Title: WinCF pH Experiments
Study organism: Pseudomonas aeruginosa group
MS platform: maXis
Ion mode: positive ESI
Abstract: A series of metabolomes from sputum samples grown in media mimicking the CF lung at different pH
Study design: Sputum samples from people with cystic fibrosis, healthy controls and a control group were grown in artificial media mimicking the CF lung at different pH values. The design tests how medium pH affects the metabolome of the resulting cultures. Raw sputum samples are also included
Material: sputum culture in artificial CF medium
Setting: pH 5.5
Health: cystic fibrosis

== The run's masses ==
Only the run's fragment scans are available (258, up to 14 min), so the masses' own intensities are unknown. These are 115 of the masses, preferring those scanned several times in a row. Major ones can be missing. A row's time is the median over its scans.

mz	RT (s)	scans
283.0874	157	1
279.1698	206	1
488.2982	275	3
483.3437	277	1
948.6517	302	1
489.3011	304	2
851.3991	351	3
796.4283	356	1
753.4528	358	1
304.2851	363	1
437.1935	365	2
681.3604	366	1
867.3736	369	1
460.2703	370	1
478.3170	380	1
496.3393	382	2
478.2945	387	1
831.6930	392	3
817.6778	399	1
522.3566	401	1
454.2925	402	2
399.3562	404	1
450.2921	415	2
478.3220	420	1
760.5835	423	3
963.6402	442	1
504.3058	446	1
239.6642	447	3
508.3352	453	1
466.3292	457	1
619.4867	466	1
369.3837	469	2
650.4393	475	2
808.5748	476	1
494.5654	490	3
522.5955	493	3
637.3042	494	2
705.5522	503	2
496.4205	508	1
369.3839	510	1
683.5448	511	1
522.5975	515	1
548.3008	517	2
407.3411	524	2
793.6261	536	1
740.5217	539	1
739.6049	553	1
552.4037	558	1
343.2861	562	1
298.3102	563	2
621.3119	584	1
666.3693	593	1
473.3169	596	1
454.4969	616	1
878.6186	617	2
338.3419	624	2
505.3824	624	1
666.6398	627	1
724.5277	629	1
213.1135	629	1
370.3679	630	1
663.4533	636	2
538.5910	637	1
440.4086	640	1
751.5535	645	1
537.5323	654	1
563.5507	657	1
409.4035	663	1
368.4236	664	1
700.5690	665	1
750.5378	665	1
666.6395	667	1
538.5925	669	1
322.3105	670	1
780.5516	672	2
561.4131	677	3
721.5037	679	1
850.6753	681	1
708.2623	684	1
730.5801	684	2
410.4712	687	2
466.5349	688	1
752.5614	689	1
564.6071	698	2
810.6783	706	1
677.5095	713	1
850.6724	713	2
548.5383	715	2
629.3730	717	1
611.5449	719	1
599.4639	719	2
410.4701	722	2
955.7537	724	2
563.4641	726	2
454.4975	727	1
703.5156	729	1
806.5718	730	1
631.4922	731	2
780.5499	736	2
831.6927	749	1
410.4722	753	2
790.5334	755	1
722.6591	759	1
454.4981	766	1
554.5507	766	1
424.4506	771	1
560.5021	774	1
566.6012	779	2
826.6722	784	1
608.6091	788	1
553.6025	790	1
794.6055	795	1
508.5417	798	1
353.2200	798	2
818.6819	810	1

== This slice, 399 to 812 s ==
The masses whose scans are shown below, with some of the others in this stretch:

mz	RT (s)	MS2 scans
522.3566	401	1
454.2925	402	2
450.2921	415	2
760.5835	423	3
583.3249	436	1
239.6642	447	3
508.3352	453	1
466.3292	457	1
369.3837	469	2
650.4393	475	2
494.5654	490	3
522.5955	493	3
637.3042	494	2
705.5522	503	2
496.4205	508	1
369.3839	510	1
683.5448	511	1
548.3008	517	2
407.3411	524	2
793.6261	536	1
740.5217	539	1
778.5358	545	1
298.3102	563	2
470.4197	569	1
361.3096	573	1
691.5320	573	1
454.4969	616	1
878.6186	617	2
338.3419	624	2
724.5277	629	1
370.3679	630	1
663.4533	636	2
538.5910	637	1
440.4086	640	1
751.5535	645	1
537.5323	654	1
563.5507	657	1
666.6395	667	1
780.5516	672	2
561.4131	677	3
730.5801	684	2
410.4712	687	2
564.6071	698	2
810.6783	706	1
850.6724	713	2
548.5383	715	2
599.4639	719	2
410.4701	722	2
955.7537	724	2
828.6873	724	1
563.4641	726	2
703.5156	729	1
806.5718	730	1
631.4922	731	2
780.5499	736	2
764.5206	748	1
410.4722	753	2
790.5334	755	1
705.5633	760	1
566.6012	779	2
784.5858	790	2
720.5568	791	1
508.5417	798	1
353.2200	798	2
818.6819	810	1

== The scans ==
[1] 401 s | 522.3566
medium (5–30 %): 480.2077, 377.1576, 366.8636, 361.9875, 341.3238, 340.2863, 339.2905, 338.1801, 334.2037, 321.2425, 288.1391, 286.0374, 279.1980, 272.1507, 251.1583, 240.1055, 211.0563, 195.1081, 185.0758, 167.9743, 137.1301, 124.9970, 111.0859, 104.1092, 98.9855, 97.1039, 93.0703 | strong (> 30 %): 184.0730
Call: Composition C26H53NO7P+; not identified further.
Peak formulas, by exact mass:
93.0703: C7H9+
279.1980: C20H25N+•
339.2905: C21H39O3+
340.2863: C20H38NO3+

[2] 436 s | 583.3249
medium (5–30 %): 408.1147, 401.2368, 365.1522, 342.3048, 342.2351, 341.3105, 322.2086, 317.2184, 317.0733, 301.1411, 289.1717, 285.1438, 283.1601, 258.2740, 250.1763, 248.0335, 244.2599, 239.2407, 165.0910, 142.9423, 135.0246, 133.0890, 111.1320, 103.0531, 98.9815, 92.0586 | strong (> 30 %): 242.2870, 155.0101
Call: Tentative composition C27H52O11P+. Another ion of the same compound would help confirm this.

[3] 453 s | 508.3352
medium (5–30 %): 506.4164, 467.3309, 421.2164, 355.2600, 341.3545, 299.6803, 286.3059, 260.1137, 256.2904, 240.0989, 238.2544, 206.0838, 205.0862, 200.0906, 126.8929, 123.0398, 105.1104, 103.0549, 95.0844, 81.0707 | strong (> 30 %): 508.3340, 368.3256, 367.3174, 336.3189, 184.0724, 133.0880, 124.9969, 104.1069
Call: Mass differences fit C2H8NO4P to 367.3174. Small ions: 104.1069 C5H14NO+, 103.0549 C8H7+, 81.0707 C6H9+. Often a marker: 104.1069 (choline); isomers are possible. No formula scored well. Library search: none.

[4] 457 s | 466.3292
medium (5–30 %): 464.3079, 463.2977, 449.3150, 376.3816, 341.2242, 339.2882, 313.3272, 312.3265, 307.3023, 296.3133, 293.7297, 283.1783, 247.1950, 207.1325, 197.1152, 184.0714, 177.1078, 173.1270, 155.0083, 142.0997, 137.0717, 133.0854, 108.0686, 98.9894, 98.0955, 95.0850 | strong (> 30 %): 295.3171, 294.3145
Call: Composition C23H49NO6P+; not identified further.
Peak formulas, by exact mass:
95.0850: C7H11+
98.0955: C6H12N+
294.3145: C20H40N+
312.3265: C20H42NO+
339.2882: C21H39O3+

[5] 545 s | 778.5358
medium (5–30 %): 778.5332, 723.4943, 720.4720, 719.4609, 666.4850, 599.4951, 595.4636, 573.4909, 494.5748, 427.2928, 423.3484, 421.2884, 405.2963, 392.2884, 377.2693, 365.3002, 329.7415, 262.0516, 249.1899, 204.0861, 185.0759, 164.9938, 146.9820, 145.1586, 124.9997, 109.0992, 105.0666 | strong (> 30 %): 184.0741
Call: Likely the lipid PC 36:6 (C44H76NO8P, [M+H]+).
Peak formulas, by exact mass:
124.9997: C2H6O4P+
145.1586: C9H21O+
164.9938: C4H6O5P+
204.0861: C8H14NO5+
377.2693: C23H37O4+
666.4850: C38H69NO6P+
719.4609: C41H68O8P+ (loss of C3H9N)
723.4943: C41H72O8P+ (loss of C3H5N)
778.5332: C44H77NO8P+ precursor

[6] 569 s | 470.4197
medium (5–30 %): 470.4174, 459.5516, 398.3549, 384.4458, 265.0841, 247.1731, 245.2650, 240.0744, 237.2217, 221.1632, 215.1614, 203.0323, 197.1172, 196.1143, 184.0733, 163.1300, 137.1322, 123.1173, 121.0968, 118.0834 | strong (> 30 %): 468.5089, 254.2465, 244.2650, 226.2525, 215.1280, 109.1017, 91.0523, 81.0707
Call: Tentative composition C28H56NO4+.

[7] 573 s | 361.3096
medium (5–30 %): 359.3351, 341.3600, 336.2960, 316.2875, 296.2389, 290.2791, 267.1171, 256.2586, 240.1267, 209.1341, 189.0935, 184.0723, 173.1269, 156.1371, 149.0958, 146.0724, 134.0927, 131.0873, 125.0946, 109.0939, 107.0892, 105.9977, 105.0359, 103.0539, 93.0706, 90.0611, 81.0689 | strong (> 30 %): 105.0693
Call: Tentative composition C24H41O2+. Some main peaks are unassigned, so the spectrum may be mixed.

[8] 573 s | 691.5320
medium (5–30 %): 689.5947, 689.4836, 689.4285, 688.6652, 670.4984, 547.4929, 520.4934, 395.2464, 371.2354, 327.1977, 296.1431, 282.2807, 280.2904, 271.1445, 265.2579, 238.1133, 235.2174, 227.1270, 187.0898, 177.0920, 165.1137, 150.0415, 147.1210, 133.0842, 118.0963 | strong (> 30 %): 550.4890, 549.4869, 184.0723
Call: Small ions: 118.0963 C4H12N3O+. No formula scored well. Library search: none.

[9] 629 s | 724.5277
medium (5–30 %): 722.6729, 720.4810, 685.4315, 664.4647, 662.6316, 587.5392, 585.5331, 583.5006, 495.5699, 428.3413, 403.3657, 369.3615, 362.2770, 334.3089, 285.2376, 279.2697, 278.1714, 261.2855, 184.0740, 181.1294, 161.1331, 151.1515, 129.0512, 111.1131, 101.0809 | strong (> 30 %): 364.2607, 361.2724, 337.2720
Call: Composition C41H75NO7P+; not identified further.
Peak formulas, by exact mass:
161.1331: C12H17+
279.2697: C19H35O+
334.3089: C22H40NO+
337.2720: C21H37O3+
361.2724: C23H37O3+
587.5392: C39H71O3+

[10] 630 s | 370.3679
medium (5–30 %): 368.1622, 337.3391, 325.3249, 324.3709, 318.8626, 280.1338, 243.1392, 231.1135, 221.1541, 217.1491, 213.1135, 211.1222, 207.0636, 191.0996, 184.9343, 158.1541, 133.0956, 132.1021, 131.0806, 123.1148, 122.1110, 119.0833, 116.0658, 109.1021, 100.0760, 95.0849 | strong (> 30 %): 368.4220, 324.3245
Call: Tentative composition C23H48NO2+. Some main peaks are unassigned, so the spectrum may be mixed.

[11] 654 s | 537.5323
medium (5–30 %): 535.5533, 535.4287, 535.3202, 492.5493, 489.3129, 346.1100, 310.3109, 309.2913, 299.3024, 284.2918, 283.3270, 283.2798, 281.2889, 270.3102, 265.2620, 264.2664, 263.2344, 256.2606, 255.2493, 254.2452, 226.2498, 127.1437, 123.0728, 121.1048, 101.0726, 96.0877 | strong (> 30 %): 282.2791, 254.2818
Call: Tentative composition C34H69N2O2+. This spectrum alone may not be enough to confirm it.

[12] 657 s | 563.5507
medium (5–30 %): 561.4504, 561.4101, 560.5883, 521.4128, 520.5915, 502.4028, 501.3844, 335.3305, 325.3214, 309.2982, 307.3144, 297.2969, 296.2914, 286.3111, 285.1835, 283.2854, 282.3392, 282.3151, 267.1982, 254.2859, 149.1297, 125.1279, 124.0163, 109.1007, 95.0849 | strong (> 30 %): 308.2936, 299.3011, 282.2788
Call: Composition C36H71N2O2+; not identified further.
Peak formulas, by exact mass:
95.0849: C7H11+
109.1007: C8H13+
282.2788: C18H36NO+
282.3151: C19H40N+
286.3111: C18H40NO+
308.2936: C20H38NO+
325.3214: C20H41N2O+
335.3305: C23H43O+

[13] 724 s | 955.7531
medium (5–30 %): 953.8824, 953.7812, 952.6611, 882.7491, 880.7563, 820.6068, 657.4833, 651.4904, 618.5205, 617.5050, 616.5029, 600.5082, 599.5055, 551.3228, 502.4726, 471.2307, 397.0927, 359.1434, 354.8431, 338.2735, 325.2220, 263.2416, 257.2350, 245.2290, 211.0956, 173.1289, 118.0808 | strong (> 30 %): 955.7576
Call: Tentative composition C57H104NaO9+. Another ion of the same compound would help confirm this.

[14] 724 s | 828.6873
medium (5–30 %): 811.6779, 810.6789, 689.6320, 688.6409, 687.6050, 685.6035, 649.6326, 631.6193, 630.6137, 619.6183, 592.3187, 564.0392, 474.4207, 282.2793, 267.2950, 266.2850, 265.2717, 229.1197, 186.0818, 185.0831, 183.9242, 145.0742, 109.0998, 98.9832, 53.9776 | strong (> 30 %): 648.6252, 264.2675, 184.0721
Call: Level 3: PC O-40:2 | C48H94NO7P | [M+H]+. Sum composition; the individual chains are not resolved.
Peak formulas, by exact mass:
98.9832: H4O4P+
229.1197: C8H22O5P+
264.2675: C18H34N+
266.2850: C18H36N+
282.2793: C18H36NO+
619.6183: C45H79+
630.6137: C42H80NO2+
631.6193: C46H79+
648.6252: C42H82NO3+
687.6050: C41H84O5P+

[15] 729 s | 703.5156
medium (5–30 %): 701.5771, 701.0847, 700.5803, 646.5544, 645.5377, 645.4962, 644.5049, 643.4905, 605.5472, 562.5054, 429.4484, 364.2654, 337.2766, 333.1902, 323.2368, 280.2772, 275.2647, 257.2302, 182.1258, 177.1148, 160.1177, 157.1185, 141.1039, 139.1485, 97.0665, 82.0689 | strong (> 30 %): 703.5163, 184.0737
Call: Mass differences fit C2H4O2 to 643.4905. Small ions: 139.1485 C10H19+. No formula scored well. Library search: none.

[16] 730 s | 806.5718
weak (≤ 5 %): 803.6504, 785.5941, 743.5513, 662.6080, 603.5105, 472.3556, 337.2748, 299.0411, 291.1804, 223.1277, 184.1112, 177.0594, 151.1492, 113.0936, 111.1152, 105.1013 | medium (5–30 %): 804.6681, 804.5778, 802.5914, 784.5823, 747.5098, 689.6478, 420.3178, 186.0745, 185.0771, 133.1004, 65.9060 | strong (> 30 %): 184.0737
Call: Likely the lipid PC 38:6 (C46H80NO8P, [M+H]+).
Peak formulas, by exact mass:
133.1004: C10H13+
184.1112: C13H14N+
337.2748: C21H37O3+
472.3556: C26H51NO4P+

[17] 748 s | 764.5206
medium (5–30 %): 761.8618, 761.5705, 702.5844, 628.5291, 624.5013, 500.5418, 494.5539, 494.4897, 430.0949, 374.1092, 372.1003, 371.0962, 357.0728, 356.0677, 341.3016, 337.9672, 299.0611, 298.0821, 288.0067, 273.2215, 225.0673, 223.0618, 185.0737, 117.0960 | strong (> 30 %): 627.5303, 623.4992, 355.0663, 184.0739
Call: Tentative composition C43H75NO8P+.

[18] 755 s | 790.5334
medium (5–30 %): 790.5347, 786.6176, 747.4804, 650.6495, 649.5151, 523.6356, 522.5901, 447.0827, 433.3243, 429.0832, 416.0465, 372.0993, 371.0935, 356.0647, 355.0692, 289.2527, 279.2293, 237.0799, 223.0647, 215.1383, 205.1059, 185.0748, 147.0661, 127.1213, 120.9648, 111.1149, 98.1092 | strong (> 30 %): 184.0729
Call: Tentative composition C45H77NO8P+. A better scan would help confirm this.
Peak formulas, by exact mass:
147.0661: C6H11O4+
205.1059: C9H17O5+
289.2527: C20H33O+
790.5347: C45H77NO8P+ precursor

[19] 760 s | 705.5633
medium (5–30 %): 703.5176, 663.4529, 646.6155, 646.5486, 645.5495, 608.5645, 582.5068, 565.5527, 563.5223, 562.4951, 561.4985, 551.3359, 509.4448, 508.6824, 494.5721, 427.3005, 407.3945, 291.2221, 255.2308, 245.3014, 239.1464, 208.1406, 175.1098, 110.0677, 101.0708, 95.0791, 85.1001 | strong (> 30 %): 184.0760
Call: Small ions: 101.0708 C4H9N2O+, 85.1001 C6H13+. No formula scored well. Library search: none.

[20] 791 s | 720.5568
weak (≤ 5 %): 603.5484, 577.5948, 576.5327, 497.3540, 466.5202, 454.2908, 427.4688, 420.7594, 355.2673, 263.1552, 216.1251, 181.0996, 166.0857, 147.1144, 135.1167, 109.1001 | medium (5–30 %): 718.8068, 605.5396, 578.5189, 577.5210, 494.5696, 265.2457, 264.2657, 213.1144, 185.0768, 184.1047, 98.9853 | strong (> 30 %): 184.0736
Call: Level 3: PC 31:0 | C39H78NO8P | [M+H]+. Sum composition; the individual chains are not resolved.
Peak formulas, by exact mass:
109.1001: C8H13+
135.1167: C10H15+
166.0857: C9H12NO2+
181.0996: C7H18O3P+
576.5327: C37H70NO3+
577.5210: C37H69O4+

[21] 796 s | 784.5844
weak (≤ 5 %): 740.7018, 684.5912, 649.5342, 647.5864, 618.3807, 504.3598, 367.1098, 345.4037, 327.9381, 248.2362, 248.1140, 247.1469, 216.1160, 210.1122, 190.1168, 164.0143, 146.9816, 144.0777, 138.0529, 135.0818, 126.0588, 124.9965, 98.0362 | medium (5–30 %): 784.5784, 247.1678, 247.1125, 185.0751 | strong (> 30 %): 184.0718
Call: Composition C44H83NO8P+; not identified further. Class: Glycerophospholipids.
Peak formulas, by exact mass:
247.1125: C18H15O+
247.1678: C16H23O2+
784.5784: C44H83NO8P+ precursor

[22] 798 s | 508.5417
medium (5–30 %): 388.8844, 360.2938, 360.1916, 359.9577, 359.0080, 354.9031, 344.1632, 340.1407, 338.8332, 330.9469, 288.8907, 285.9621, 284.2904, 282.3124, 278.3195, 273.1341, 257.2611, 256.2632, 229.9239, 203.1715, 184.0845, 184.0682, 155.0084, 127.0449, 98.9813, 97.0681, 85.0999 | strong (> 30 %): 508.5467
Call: Tentative composition C34H70NO+. A better scan would help confirm this.

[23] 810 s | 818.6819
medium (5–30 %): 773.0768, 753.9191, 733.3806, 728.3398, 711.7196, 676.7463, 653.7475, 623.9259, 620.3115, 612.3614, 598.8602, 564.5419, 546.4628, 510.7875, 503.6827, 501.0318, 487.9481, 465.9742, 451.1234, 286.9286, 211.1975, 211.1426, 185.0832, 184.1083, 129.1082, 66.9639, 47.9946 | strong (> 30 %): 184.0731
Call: Tentative composition C46H94N2O7P+. What was isolated is the M+1 isotope of that ion.

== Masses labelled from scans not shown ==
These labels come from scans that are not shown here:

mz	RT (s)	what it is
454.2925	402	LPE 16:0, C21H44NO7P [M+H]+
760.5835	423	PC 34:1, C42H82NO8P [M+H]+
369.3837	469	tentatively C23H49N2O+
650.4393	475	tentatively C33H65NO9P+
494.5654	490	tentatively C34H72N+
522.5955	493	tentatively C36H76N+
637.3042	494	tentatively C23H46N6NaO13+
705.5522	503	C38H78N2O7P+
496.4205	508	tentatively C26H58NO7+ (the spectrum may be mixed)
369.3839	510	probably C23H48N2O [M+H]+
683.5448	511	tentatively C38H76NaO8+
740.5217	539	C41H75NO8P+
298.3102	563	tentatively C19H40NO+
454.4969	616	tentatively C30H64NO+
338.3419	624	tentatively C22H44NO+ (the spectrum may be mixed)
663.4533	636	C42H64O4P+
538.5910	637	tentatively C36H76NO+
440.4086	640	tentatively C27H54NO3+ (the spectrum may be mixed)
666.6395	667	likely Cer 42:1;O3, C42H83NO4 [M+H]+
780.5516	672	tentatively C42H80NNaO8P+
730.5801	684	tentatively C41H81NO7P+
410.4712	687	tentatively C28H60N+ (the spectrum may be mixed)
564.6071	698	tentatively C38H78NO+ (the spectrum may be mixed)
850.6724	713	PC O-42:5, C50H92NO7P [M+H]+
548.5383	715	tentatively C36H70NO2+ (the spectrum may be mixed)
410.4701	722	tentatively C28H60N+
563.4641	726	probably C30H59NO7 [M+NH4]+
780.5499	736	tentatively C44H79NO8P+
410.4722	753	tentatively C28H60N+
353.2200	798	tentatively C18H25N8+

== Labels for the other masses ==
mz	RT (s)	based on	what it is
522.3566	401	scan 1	C26H53NO7P+
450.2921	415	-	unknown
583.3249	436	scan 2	tentatively C27H52O11P+
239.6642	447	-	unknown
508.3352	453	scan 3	unknown
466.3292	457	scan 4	C23H49NO6P+
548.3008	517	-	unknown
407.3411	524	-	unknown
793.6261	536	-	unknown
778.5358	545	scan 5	likely PC 36:6, C44H76NO8P [M+H]+
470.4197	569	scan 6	tentatively C28H56NO4+
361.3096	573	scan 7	tentatively C24H41O2+ (the spectrum may be mixed)
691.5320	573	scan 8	unknown
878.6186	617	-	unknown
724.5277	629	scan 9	C41H75NO7P+
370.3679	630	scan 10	tentatively C23H48NO2+ (the spectrum may be mixed)
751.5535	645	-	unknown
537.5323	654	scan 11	tentatively C34H69N2O2+
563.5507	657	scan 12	C36H71N2O2+
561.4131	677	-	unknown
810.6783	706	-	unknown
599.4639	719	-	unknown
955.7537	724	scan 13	tentatively C57H104NaO9+
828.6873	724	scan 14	PC O-40:2, C48H94NO7P [M+H]+
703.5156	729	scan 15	unknown
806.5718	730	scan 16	likely PC 38:6, C46H80NO8P [M+H]+
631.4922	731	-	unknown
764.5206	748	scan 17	tentatively C43H75NO8P+
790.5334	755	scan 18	tentatively C45H77NO8P+
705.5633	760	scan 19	unknown
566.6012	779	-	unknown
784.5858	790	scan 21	C44H83NO8P+
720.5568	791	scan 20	PC 31:0, C39H78NO8P [M+H]+
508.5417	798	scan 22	tentatively C34H70NO+
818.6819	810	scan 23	perhaps an isotope peak of C46H94N2O7P+